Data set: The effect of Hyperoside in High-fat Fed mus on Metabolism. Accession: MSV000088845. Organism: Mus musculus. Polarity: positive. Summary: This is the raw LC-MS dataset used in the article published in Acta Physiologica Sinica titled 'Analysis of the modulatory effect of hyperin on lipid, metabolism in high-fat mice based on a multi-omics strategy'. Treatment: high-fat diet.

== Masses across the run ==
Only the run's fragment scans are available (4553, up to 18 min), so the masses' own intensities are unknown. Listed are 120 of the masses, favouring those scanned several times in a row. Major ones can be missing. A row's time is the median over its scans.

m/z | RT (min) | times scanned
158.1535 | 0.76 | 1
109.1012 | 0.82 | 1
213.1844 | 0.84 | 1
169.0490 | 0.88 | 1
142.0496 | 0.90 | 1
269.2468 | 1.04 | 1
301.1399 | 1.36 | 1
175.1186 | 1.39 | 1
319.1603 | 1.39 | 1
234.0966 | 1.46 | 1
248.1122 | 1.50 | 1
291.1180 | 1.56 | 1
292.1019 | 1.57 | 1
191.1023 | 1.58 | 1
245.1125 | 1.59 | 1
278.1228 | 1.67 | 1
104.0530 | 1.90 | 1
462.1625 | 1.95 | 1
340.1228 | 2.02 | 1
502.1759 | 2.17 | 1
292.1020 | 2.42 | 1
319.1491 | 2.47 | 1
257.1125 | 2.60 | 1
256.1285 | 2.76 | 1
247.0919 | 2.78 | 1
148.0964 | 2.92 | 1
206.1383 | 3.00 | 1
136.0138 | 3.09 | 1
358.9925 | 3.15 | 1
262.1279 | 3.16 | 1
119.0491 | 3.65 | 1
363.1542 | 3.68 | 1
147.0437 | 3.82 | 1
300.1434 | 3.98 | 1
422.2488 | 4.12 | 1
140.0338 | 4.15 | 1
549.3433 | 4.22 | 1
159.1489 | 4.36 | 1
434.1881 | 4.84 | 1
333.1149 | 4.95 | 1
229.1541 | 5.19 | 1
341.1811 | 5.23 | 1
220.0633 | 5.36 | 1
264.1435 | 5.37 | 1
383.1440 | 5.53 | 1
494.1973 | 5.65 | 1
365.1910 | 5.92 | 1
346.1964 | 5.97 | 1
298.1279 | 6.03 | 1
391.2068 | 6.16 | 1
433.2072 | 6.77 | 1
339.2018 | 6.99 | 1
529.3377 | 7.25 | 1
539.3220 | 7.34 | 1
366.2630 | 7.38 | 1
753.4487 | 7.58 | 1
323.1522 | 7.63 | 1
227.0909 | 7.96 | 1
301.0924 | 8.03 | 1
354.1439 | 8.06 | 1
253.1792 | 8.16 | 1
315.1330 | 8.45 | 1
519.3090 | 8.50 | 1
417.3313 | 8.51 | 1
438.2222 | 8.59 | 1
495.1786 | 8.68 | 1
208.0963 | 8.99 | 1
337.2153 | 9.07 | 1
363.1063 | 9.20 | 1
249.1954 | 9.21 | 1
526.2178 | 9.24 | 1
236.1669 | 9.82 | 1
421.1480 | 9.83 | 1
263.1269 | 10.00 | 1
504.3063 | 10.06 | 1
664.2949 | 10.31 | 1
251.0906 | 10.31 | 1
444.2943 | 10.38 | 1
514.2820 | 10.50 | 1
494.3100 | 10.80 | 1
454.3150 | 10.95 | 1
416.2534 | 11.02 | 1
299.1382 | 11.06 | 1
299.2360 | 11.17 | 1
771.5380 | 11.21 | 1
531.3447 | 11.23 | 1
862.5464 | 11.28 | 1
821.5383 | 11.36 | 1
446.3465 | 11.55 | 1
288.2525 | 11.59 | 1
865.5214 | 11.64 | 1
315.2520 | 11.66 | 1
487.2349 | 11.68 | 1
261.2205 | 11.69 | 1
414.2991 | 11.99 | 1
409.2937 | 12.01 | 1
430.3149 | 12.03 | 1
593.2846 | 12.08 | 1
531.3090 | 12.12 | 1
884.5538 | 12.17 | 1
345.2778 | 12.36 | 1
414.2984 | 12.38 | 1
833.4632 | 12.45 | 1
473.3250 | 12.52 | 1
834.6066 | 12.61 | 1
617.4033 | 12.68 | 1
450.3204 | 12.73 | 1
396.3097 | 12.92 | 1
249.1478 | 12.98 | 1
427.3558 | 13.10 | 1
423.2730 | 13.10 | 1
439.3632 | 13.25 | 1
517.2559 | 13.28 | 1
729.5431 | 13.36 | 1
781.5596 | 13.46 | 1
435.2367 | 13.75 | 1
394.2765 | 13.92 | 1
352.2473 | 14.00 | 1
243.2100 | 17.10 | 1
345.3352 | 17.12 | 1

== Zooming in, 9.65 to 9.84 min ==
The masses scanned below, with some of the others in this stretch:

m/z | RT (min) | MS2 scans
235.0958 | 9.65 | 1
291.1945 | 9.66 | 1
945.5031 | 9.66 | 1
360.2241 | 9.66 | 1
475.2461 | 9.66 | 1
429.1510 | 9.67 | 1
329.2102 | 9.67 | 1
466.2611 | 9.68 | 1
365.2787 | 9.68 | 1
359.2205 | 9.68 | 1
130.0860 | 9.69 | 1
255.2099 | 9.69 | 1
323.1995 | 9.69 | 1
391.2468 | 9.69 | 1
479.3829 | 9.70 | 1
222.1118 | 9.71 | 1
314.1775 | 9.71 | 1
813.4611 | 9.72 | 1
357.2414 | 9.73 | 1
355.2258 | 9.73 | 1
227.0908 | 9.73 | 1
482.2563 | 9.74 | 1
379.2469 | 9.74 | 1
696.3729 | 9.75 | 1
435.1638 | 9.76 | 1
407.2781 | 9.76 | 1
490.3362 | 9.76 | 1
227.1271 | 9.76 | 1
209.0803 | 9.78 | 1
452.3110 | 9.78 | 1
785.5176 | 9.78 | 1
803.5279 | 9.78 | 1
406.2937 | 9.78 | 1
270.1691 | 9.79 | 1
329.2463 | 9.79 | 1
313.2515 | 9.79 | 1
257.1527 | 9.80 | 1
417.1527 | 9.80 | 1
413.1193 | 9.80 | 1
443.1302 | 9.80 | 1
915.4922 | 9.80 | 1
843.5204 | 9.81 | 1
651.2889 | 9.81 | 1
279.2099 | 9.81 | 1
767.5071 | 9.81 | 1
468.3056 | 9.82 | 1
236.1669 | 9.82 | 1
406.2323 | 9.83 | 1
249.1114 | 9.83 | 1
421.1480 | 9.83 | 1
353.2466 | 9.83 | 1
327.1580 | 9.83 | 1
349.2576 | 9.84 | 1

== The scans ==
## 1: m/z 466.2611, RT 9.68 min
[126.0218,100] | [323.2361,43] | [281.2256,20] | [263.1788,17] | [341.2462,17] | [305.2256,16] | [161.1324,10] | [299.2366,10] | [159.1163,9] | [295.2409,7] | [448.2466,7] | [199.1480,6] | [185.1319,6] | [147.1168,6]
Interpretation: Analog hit: taurohyocholic acid | CC(CCC(=O)NCCS(=O)(=O)O)C1CCC2C3C(O)C(O)C4CC(O)CCC4(C)C3CCC12C | [M+H-2H2O]+ | delta -14.0157 | -CH2. Ion formula C25H40NO5S+. The link is tentative.
Annotated peaks:
126.0218 C2H8NO3S+
147.1168 C11H15+
159.1163 C12H15+
161.1324 C12H17+
185.1319 C14H17+
199.1480 C15H19+
295.2409 C22H31+
305.2256 C23H29+
323.2361 C23H31O+
341.2462 C23H33O2+

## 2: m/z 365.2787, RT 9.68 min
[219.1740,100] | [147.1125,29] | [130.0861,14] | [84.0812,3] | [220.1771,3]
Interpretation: Ion C21H37N2O3+, likely [M+H]+ of C21H36N2O3; structure open.
Chance of each structure for C21H36N2O3 [M+H]+:
CC(C)(C)c1cc(CNCCCCC(N)C(=O)O)cc(C(C)(C)C)c1O (in silico) 0.20
not listed 0.80
Annotated peaks:
130.0861 C6H12NO2+
147.1125 C6H15N2O2+
219.1740 C15H23O+

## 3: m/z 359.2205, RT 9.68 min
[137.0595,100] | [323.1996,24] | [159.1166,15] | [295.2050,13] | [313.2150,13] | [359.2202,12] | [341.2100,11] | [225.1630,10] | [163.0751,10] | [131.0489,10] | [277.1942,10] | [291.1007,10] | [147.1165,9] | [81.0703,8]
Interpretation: Ion formula C22H31O4+; adduct and structure open.
Annotated peaks:
81.0703 C6H9+
131.0489 C9H7O+
137.0595 C8H9O2+
147.1165 C11H15+
159.1166 C12H15+
163.0751 C10H11O2+
225.1630 C17H21+
277.1942 C21H25+
295.2050 C21H27O+ (loss of CH2O2 + H2O)
313.2150 C21H29O2+ (loss of CH2O2)
323.1996 C22H27O2+ (loss of 2 H2O)
341.2100 C22H29O3+ (loss of H2O)
359.2202 precursor

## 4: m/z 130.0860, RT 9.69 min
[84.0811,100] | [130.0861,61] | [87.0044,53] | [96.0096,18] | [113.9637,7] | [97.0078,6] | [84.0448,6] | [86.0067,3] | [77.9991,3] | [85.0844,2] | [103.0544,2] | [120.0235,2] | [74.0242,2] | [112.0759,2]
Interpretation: Ion C6H12NO2+, likely [M+H]+ of C6H11NO2; structure open. Likely class: Carboxylic acids and derivatives.
Chance of each structure for C6H11NO2 [M+H]+:
Pipecolic acid, O=C(O)C1CCCCN1 0.29
not listed 0.71
Annotated peaks:
84.0448 C4H6NO+ (loss of C2H6O)
84.0811 C5H10N+ (loss of CH2O2)
130.0861 precursor

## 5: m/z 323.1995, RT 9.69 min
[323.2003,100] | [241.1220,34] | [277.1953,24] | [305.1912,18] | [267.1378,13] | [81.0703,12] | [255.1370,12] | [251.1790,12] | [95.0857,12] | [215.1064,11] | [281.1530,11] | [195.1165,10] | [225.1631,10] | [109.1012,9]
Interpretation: Ion formula C22H27O2+; adduct and structure open.
Annotated peaks:
81.0703 C6H9+
95.0857 C7H11+
109.1012 C8H13+
195.1165 C15H15+
215.1064 C14H15O2+
225.1631 C17H21+ (loss of C5H6O2)
241.1220 C16H17O2+ (loss of C6H10)
251.1790 C19H23+ (loss of C3H4O2)
255.1370 C17H19O2+ (loss of C5H8)
267.1378 C18H19O2+ (loss of C4H8)
277.1953 C21H25+ (loss of CH2O2)
281.1530 C19H21O2+ (loss of C3H6)
323.2003 precursor

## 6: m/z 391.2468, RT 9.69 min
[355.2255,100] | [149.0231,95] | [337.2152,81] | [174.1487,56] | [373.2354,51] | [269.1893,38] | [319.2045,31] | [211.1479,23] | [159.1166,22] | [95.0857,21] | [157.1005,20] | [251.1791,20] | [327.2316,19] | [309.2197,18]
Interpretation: Ion formula C23H35O5+; adduct and structure open.
Annotated peaks:
95.0857 C7H11+
149.0231 C8H5O3+
157.1005 C12H13+
159.1166 C12H15+
211.1479 C16H19+
269.1893 C19H25O+
319.2045 C23H27O+
327.2316 C22H31O2+ (loss of CH2O2 + H2O)
337.2152 C23H29O2+ (loss of 3 H2O)
355.2255 C23H31O3+ (loss of 2 H2O)

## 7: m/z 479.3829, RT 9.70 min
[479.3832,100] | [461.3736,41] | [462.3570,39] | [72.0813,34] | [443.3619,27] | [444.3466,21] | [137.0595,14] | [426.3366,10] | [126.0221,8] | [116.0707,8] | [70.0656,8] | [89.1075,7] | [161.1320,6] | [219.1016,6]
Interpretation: Ion C28H51N2O4+, likely [M+H]+ of C28H50N2O4; structure open. Likely class: Steroids and steroid derivatives.
Chance of each structure for C28H50N2O4 [M+H]+:
CC(CCC(=O)NCCCCN)C1CCC2C3C(O)C(O)C4CC(O)CCC4(C)C3CCC12C (in silico) 0.17
Putrescine-CA, CC(CCC(=O)NCCCCN)C1CCC2C3C(O)CC4CC(O)CCC4(C)C3CC(O)C12C 0.04
not listed 0.79
Annotated peaks:
70.0656 C4H8N+
72.0813 C4H10N+
89.1075 C4H13N2+
116.0707 C5H10NO2+
137.0595 C8H9O2+
161.1320 C12H17+
219.1016 C13H15O3+
426.3366 C28H44NO2+ (loss of 2 H2O + NH3)
443.3619 C28H47N2O2+ (loss of 2 H2O)
444.3466 C28H46NO3+ (loss of H2O + NH3)
461.3736 C28H49N2O3+ (loss of H2O)
462.3570 C28H48NO4+ (loss of NH3)
479.3832 precursor

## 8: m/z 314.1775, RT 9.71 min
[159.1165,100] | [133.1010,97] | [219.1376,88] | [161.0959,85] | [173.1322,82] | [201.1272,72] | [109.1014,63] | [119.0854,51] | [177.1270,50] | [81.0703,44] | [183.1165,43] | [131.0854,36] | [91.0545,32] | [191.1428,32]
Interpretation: Ion formula C16H28NO3S+; adduct and structure open.
Annotated peaks:
81.0703 C6H9+
91.0545 C7H7+
109.1014 C8H13+
119.0854 C9H11+
131.0854 C10H11+
133.1010 C10H13+
159.1165 C12H15+
161.0959 C11H13O+
173.1322 C13H17+
177.1270 C12H17O+
183.1165 C14H15+
191.1428 C13H19O+
201.1272 C14H17O+
219.1376 C14H19O2+

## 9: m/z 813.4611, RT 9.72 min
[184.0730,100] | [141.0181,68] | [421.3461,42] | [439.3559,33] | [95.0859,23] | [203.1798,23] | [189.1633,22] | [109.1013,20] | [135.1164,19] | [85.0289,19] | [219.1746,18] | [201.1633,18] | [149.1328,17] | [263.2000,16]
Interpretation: Low-mass fragments fit 149.1328 C11H17+, 141.0181 C6H5O4+, 135.1164 C10H15+, 109.1013 C8H13+, 95.0859 C7H11+.

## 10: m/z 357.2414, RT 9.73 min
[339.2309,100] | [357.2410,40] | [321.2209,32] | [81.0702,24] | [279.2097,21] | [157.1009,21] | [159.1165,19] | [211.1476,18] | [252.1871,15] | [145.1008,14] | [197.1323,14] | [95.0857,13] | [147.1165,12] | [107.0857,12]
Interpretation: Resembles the [M+H]+ spectrum of 9-acetyl-17-hydroxy-10,14-dimethyl-20-oxahexacyclo[11.9.0.0<2,10>.0<4,9>.0<14, 19>.0<19,21>]docosane (CC(=O)C12CCCCC1CC1C3CC4OC45CC(O)CCC5(C)C3CCC12C, m/z 387.2894); the precursor differs by -C2H6. Ion C23H33O3+, neutral C23H32O3. Treat the relationship as a lead only.
Annotated peaks:
81.0702 C6H9+
95.0857 C7H11+
107.0857 C8H11+
145.1008 C11H13+
147.1165 C11H15+
157.1009 C12H13+
159.1165 C12H15+
197.1323 C15H17+
211.1476 C16H19+
279.2097 C21H27+ (loss of C2H6O3)
321.2209 C23H29O+ (loss of 2 H2O)
339.2309 C23H31O2+ (loss of H2O)
357.2410 precursor

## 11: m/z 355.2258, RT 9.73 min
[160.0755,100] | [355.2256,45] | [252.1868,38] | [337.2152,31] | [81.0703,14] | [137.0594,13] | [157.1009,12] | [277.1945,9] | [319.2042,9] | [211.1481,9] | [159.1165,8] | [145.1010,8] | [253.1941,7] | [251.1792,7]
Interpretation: Ion formula C23H31O3+; adduct and structure open.
Chance of each structure:
Gitoxigenin, CC12CCC(O)CC1CCC1C2CCC2(C)C(C3=CC(=O)OC3)C(O)CC12O as [M+H-2H2O]+ 0.15
CC(=O)OC1CCC2(C)C(=CCC3C2CCC2(C)C3CC3OC32C(C)=O)C1 as [M+H-H2O]+ 0.03
not listed 0.82
Annotated peaks:
81.0703 C6H9+
137.0594 C8H9O2+
145.1010 C11H13+
157.1009 C12H13+
159.1165 C12H15+
211.1481 C16H19+
251.1792 C19H23+
252.1868 C19H24+•
253.1941 C19H25+
277.1945 C21H25+ (loss of C2H6O3)
337.2152 C23H29O2+ (loss of H2O)
355.2256 precursor

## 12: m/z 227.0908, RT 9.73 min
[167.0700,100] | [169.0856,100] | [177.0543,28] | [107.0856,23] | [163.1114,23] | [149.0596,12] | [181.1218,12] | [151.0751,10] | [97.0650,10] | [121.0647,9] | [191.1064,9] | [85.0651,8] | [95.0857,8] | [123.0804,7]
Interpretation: Ion C11H15O5+, likely [M+H]+ of C11H14O5; structure open.
Annotated peaks:
85.0651 C5H9O+
95.0857 C7H11+
97.0650 C6H9O+
107.0856 C8H11+
121.0647 C8H9O+
123.0804 C8H11O+
149.0596 C9H9O2+ (loss of C2H6O3)
151.0751 C9H11O2+ (loss of C2H4O3)
167.0700 C9H11O3+ (loss of C2H4O2)
169.0856 C9H13O3+ (loss of C2H2O2)
177.0543 C10H9O3+

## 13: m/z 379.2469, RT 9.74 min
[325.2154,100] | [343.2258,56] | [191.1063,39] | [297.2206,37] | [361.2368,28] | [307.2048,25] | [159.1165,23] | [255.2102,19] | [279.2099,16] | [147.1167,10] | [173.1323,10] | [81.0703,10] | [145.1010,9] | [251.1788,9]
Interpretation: Ion C22H35O5+, likely [M+H]+ of C22H34O5; structure open.
Chance of each structure for C22H34O5 [M+H]+:
CC(C(=O)O)C1CCC2C3C(O)CC4CC(O)CCC4(C)C3CC(=O)C12C 0.04
CC(C(=O)O)C1CCC2C3C(=O)CC4CC(O)CCC4(C)C3C(O)CC12C 0.04
CC(O)C1CCC2C3=C(C(O)CC21C)C1(C)CCC(O)C(C(=O)O)C1CC3 0.03
not listed 0.89
Annotated peaks:
81.0703 C6H9+
145.1010 C11H13+
147.1167 C11H15+
159.1165 C12H15+
173.1323 C13H17+
191.1063 C12H15O2+
251.1788 C19H23+
255.2102 C19H27+
279.2099 C21H27+
297.2206 C21H29O+
307.2048 C22H27O+
325.2154 C22H29O2+ (loss of 3 H2O)
343.2258 C22H31O3+ (loss of 2 H2O)
361.2368 C22H33O4+ (loss of H2O)

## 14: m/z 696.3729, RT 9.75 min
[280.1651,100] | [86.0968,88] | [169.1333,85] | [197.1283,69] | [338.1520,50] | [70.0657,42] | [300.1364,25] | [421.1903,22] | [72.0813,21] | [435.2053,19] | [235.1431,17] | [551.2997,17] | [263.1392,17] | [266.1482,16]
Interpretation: Low-mass fragments fit 169.1333 C9H17N2O+, 86.0968 C5H12N+.

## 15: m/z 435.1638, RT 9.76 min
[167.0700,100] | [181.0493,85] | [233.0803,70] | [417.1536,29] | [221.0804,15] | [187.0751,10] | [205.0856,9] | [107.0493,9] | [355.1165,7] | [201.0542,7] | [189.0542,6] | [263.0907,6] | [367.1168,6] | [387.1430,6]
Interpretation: Ion C22H27O9+, likely [M+H]+ of C22H26O9; structure open. Likely class: Furanoid lignans.
Chance of each structure for C22H26O9 [M+H]+:
Ciwujiatone, COc1cc(C(=O)C2COC(c3cc(OC)c(O)c(OC)c3)C2CO)cc(OC)c1O 0.45
COc1cc(C2OCC3C2COC3(O)c2cc(OC)c(O)c(OC)c2)cc(OC)c1O (in silico) 0.03
not listed 0.52
Annotated peaks:
107.0493 C7H7O+
167.0700 C9H11O3+
181.0493 C9H9O4+
187.0751 C12H11O2+
189.0542 C11H9O3+
201.0542 C12H9O3+
205.0856 C12H13O3+
221.0804 C12H13O4+
233.0803 C13H13O4+
263.0907 C14H15O5+
355.1165 C20H19O6+
367.1168 C21H19O6+
387.1430 C21H23O7+ (loss of CH4O2)
417.1536 C22H25O8+ (loss of H2O)

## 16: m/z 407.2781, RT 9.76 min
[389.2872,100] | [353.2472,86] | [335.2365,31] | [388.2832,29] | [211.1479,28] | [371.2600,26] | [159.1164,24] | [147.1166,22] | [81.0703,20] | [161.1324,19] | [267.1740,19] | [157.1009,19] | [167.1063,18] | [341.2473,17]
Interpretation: Mass differences fit 3 H2O to 353.2472. Low-mass fragments fit 161.1324 C12H17+, 159.1164 C12H15+, 157.1009 C12H13+, 147.1166 C11H15+, 81.0703 C6H9+.

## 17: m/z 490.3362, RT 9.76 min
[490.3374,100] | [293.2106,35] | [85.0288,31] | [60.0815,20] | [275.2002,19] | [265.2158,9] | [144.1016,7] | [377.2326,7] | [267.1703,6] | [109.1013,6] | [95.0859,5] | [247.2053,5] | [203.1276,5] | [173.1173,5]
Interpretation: Best ion formula, uncertain: C25H48NO8+.
Annotated peaks:
60.0815 C3H10N+
85.0288 C4H5O2+
95.0859 C7H11+
109.1013 C8H13+
144.1016 C7H14NO2+
173.1173 C9H17O3+
203.1276 C10H19O4+
247.2053 C17H27O+
265.2158 C17H29O2+
377.2326 C22H33O5+
490.3374 precursor

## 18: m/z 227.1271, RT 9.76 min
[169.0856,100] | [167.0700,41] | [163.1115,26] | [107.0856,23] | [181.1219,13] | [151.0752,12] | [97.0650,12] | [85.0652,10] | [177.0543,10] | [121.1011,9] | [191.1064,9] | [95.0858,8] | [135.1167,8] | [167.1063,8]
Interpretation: Ion formula C12H19O4+; adduct and structure open.
Annotated peaks:
85.0652 C5H9O+
95.0858 C7H11+
97.0650 C6H9O+
107.0856 C8H11+
121.1011 C9H13+
135.1167 C10H15+ (loss of C2H4O4)
151.0752 C9H11O2+ (loss of C3H8O2)
163.1115 C11H15O+ (loss of CH2O2 + H2O)
167.0700 C9H11O3+ (loss of C3H8O)
167.1063 C10H15O2+ (loss of C2H4O2)
169.0856 C9H13O3+ (loss of C3H6O)
181.1219 C11H17O2+ (loss of CH2O2)
191.1064 C12H15O2+ (loss of 2 H2O)

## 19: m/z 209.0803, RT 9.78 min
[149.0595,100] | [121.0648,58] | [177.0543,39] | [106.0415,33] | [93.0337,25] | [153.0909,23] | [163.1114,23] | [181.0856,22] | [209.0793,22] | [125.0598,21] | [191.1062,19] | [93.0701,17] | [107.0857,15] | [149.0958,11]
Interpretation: Appears at about the same time as scan 12, and the two masses fit one molecule, C11H14O5, as [M+H]+ there and [M+H-H2O]+ here. The ion is then C11H13O4+.
Annotated peaks:
93.0337 C6H5O+
93.0701 C7H9+
106.0415 C7H6O+•
107.0857 C8H11+
121.0648 C8H9O+ (loss of C3H4O3)
125.0598 C7H9O2+ (loss of C4H4O2)
149.0595 C9H9O2+ (loss of C2H4O2)
153.0909 C9H13O2+ (loss of C2O2)
177.0543 C10H9O3+ (loss of CH4O)
181.0856 C10H13O3+ (loss of CO)
209.0793 precursor

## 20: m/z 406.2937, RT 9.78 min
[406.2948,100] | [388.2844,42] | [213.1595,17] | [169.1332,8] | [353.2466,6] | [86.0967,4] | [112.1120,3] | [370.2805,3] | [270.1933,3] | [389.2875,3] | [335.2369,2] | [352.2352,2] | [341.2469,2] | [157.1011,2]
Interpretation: Ion C24H40NO4+, likely [M+H]+ of C24H39NO4; structure open.
Chance of each structure for C24H39NO4 [M+H]+:
CC(CCC(=O)O)C1CCC2C3NC(=O)CC4CC(O)CCC4(C)C3CCC12C 0.12
not listed 0.88
Annotated peaks:
86.0967 C5H12N+
112.1120 C7H14N+
335.2369 C24H31O+
353.2466 C24H33O2+ (loss of 2 H2O + NH3)
388.2844 C24H38NO3+ (loss of H2O)
406.2948 precursor

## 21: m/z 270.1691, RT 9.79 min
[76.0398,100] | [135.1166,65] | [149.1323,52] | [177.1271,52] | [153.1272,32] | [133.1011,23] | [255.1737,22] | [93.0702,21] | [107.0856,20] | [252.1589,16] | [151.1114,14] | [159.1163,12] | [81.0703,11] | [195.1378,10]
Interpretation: Ion formula C14H24NO4+; adduct and structure open.
Chance of each structure for C14H23NO4 [M+H]+:
CCCCCC1C(=O)CCC1CC(=O)NCC(=O)O (in silico) 0.12
not listed 0.88
Annotated peaks:
76.0398 C2H6NO2+
81.0703 C6H9+
93.0702 C7H9+
107.0856 C8H11+
133.1011 C10H13+
135.1166 C10H15+
149.1323 C11H17+
151.1114 C10H15O+
153.1272 C10H17O+
159.1163 C12H15+
177.1271 C12H17O+ (loss of C2H7NO3)
195.1378 C12H19O2+ (loss of C2H5NO2)
252.1589 C14H22NO3+ (loss of H2O)

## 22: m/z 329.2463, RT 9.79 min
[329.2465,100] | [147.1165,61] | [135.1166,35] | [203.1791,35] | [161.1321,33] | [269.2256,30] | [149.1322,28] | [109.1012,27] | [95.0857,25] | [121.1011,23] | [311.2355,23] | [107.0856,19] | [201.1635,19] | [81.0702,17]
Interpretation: Ion formula C22H33O2+; adduct and structure open.
Annotated peaks:
81.0702 C6H9+
95.0857 C7H11+
107.0856 C8H11+
109.1012 C8H13+
121.1011 C9H13+
135.1166 C10H15+
147.1165 C11H15+
149.1322 C11H17+
161.1321 C12H17+
201.1635 C15H21+
203.1791 C15H23+
269.2256 C20H29+ (loss of C2H4O2)
329.2465 precursor

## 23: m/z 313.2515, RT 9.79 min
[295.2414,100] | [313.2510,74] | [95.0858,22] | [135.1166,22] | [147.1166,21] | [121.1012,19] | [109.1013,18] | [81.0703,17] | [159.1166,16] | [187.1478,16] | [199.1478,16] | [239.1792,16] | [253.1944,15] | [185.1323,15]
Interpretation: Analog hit: Lithocholic acid | CC(CCC(=O)O)C1CCC2C3CCC4CC(O)CCC4(C)C3CCC12C | [M+H-2H2O]+ | delta -28.0313 | -C2H4. Ion formula C22H33O+. The formula is firmer than the structure.
Annotated peaks:
81.0703 C6H9+
95.0858 C7H11+
109.1013 C8H13+
121.1012 C9H13+
135.1166 C10H15+
147.1166 C11H15+
159.1166 C12H15+
185.1323 C14H17+
187.1478 C14H19+
199.1478 C15H19+
239.1792 C18H23+ (loss of C4H10O)
253.1944 C19H25+ (loss of C3H8O)
295.2414 C22H31+ (loss of H2O)
313.2510 precursor

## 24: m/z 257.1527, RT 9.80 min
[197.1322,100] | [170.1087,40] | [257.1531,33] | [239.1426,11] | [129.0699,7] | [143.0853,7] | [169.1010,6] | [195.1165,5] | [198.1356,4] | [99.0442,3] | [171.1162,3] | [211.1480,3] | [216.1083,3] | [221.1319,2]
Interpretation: Ion formula C17H21O2+; adduct and structure open.
Annotated peaks:
129.0699 C10H9+
143.0853 C11H11+
169.1010 C13H13+ (loss of C4H8O2)
170.1087 C13H14+•
195.1165 C15H15+ (loss of C2H6O2)
197.1322 C15H17+ (loss of C2H4O2)
239.1426 C17H19O+ (loss of H2O)
257.1531 precursor

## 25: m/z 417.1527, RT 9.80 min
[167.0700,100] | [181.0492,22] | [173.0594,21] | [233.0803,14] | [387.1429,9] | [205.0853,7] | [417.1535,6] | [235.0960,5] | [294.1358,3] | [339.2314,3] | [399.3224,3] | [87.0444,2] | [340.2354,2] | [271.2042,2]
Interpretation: Comes out with scan 15, and together they fit one molecule, C22H26O9, as [M+H]+ there and [M+H-H2O]+ here. That would make the ion C22H25O8+.
Chance of each structure for C22H26O9 [M+H-H2O]+:
Ciwujiatone, COc1cc(C(=O)C2COC(c3cc(OC)c(O)c(OC)c3)C2CO)cc(OC)c1O 0.34
not listed 0.66
Annotated peaks:
167.0700 C9H11O3+
173.0594 C11H9O2+
181.0492 C9H9O4+
205.0853 C12H13O3+
233.0803 C13H13O4+
235.0960 C13H15O4+
387.1429 C21H23O7+ (loss of CH2O)
417.1535 precursor

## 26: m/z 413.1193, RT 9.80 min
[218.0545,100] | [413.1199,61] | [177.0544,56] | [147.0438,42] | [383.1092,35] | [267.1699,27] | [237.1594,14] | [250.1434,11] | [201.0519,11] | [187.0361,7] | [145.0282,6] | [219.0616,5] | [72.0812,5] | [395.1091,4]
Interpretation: Ion formula C20H22NaO8+; adduct and structure open.
Annotated peaks:
145.0282 C9H5O2+
147.0438 C9H7O2+
177.0544 C10H9O3+
187.0361 C9H8NaO3+
201.0519 C10H10NaO3+
218.0545 C10H11NaO4+•
219.0616 C10H12NaO4+
383.1092 C19H20NaO7+ (loss of CH2O)
395.1091 C20H20NaO7+ (loss of H2O)
413.1199 precursor

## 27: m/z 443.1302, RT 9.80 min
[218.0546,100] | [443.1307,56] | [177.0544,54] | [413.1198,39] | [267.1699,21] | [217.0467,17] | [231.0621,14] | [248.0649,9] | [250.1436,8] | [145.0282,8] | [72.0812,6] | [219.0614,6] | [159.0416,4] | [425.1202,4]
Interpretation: Ion C21H24NaO9+, likely [M+Na]+ of C21H24O9; structure open.
Annotated peaks:
145.0282 C9H5O2+
159.0416 C8H8NaO2+
177.0544 C10H9O3+
217.0467 C10H10NaO4+
218.0546 C10H11NaO4+•
231.0621 C11H12NaO4+
413.1198 C20H22NaO8+ (loss of CH2O)
443.1307 precursor

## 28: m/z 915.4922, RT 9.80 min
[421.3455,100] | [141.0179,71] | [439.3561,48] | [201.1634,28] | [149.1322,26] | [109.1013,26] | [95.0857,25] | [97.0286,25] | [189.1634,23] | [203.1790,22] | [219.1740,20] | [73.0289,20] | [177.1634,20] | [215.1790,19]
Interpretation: Ion formula C46H75O18+; adduct and structure open.
Annotated peaks:
73.0289 C3H5O2+
95.0857 C7H11+
97.0286 C5H5O2+
109.1013 C8H13+
141.0179 C6H5O4+
149.1322 C11H17+
177.1634 C13H21+
189.1634 C14H21+
201.1634 C15H21+
203.1790 C15H23+
215.1790 C16H23+
219.1740 C15H23O+
421.3455 C30H45O+
439.3561 C30H47O2+

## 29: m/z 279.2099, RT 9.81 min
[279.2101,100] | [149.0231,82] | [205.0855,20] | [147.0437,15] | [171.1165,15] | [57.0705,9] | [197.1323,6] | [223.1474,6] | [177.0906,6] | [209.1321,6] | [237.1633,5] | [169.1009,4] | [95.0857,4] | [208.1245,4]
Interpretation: Low-mass fragments fit 171.1165 C13H15+, 169.1009 C13H13+.

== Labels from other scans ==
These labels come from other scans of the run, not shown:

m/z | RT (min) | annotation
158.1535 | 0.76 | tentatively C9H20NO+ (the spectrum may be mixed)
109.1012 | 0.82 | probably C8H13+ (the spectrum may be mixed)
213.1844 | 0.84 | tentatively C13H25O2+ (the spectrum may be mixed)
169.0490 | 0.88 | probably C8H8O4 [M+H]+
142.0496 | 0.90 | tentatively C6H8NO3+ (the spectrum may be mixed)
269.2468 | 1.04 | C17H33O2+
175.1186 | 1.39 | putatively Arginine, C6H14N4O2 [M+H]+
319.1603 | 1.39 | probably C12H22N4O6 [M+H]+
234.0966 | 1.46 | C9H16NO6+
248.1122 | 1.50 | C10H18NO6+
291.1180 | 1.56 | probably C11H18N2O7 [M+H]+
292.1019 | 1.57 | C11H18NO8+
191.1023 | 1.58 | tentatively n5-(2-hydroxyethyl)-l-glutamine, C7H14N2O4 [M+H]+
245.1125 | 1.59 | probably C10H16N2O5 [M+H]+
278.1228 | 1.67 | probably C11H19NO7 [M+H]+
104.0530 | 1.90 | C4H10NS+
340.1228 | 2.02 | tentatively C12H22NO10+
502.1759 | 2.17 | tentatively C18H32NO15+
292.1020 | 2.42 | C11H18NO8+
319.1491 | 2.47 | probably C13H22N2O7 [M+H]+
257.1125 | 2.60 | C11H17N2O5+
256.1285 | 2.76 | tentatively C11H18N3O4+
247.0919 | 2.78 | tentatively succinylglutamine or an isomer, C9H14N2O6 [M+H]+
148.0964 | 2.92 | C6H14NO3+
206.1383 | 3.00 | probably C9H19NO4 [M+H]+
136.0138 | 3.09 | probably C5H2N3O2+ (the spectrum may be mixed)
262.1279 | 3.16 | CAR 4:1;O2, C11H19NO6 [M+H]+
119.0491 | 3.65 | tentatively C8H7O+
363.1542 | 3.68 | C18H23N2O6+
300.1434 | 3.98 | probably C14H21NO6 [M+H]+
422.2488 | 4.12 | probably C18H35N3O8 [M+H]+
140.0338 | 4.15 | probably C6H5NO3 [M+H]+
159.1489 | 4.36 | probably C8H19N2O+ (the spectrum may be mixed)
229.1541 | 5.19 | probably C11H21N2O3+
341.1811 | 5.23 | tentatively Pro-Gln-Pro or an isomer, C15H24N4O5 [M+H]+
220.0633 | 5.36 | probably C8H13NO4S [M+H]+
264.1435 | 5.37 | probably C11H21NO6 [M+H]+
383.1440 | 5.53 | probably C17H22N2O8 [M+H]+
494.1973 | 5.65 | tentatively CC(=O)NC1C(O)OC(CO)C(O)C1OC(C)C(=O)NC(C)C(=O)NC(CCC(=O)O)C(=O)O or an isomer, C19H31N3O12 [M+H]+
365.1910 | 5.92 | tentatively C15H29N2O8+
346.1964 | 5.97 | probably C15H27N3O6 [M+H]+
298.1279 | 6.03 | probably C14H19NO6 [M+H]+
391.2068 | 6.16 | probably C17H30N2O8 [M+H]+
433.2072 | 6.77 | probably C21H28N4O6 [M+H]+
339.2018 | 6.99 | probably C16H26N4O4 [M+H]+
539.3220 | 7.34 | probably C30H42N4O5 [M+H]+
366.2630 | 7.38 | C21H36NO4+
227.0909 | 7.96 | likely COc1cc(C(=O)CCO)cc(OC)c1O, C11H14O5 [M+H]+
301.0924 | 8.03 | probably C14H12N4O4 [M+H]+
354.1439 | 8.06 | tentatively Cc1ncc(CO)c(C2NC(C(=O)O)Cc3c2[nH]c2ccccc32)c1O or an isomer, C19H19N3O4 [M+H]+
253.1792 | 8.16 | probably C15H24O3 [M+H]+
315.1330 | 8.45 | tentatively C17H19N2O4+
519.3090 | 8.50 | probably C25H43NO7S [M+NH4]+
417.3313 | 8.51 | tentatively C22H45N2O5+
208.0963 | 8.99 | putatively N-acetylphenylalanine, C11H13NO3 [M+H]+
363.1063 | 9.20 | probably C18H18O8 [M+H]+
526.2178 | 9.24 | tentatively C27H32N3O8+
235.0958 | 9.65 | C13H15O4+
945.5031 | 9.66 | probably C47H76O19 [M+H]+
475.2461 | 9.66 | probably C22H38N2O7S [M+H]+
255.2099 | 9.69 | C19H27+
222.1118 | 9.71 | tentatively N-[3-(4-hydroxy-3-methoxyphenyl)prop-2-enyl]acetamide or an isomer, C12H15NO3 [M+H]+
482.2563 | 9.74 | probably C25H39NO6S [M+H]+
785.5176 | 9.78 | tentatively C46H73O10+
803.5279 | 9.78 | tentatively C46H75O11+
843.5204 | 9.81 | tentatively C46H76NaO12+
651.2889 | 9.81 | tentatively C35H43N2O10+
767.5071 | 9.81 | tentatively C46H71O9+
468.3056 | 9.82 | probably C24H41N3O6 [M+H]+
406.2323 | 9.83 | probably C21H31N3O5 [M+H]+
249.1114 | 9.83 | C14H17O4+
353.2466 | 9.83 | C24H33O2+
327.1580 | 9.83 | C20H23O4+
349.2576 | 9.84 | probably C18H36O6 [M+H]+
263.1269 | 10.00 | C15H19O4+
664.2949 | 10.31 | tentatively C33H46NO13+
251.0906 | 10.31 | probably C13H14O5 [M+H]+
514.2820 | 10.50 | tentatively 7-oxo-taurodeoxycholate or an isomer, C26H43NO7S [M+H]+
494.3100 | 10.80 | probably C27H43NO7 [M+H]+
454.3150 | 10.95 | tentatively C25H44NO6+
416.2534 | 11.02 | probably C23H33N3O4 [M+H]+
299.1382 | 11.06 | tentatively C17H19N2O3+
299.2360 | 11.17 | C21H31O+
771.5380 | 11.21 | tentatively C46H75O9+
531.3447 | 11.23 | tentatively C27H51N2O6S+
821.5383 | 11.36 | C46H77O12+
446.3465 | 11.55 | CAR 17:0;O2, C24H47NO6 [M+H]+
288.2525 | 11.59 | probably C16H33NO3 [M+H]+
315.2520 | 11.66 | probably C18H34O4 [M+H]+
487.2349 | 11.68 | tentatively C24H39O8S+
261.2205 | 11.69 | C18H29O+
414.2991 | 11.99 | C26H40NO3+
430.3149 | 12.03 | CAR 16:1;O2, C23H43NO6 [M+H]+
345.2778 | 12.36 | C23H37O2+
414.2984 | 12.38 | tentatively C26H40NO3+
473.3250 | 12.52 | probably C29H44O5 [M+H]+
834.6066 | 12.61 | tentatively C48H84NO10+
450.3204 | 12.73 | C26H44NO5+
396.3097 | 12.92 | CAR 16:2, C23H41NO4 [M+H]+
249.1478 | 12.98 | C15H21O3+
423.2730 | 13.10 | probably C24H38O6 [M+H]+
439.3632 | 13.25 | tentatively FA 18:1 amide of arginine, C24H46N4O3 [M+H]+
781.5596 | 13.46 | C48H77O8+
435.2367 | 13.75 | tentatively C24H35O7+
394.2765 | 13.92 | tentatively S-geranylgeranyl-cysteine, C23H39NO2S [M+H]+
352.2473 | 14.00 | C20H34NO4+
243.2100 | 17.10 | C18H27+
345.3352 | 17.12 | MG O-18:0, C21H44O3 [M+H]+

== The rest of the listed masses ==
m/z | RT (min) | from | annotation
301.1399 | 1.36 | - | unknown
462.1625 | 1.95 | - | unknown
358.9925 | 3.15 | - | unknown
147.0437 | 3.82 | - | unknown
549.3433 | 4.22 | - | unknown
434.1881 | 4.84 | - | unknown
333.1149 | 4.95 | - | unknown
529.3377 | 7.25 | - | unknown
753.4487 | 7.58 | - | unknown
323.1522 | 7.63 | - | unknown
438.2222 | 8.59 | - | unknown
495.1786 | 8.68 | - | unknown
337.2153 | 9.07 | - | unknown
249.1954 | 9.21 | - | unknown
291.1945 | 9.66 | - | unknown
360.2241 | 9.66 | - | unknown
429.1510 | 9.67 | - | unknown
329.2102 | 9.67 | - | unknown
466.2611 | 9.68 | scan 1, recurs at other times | C25H40NO5S+ (perhaps background, or a peak's tail)
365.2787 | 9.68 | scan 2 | probably C21H36N2O3 [M+H]+
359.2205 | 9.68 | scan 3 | C22H31O4+
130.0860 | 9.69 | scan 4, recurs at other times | probably C6H11NO2 [M+H]+ (perhaps background, or a peak's tail)
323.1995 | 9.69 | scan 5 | C22H27O2+
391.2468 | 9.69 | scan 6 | C23H35O5+
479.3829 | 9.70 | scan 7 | probably C28H50N2O4 [M+H]+
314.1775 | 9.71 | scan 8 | C16H28NO3S+
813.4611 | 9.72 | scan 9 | unknown
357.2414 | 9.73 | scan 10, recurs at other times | probably C23H32O3 [M+H]+ (perhaps background, or a peak's tail)
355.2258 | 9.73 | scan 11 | C23H31O3+
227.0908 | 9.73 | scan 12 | probably C11H14O5 [M+H]+
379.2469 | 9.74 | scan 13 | probably C22H34O5 [M+H]+
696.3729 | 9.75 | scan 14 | unknown
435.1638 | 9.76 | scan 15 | probably C22H26O9 [M+H]+
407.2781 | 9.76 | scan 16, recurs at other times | unknown (perhaps background, or a peak's tail)
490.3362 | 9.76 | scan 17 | tentatively C25H48NO8+
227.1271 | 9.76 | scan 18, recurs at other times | C12H19O4+ (perhaps background, or a peak's tail)
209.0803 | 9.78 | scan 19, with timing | probably [M+H-H2O]+ of the molecule that gives 227.0908 (C11H14O5)
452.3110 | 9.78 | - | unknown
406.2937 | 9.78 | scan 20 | probably C24H39NO4 [M+H]+
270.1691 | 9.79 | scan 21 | C14H24NO4+
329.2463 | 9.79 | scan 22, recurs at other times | C22H33O2+ (perhaps background, or a peak's tail)
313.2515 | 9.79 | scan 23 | C22H33O+
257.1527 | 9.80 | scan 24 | C17H21O2+
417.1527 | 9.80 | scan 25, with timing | probably [M+H-H2O]+ of the molecule that gives 435.1638 (C22H26O9)
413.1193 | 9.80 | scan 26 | C20H22NaO8+
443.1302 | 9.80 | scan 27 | probably C21H24O9 [M+Na]+
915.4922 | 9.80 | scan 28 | C46H75O18+
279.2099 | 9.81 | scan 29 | unknown
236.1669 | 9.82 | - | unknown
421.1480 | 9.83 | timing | probably [M+H]+ of the molecule that gives 443.1302 (C21H24O9)
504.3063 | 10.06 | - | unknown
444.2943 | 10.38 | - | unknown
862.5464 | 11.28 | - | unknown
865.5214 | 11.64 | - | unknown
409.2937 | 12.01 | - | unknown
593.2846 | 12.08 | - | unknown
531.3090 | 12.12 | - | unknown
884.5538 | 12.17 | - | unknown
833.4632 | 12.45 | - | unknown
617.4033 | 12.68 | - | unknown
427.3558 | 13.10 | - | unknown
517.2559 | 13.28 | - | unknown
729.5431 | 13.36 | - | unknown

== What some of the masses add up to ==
- At 9.73 min, 2 masses probably come from one molecule, C11H14O5: 227.0908 [M+H]+ and 209.0803 [M+H-H2O]+.
- At 9.76 min, 2 masses probably come from one molecule, C22H26O9: 435.1638 [M+H]+ and 417.1527 [M+H-H2O]+.
- At 9.80 min, 2 masses probably come from one molecule, C21H24O9: 443.1302 [M+Na]+ and 421.1480 [M+H]+.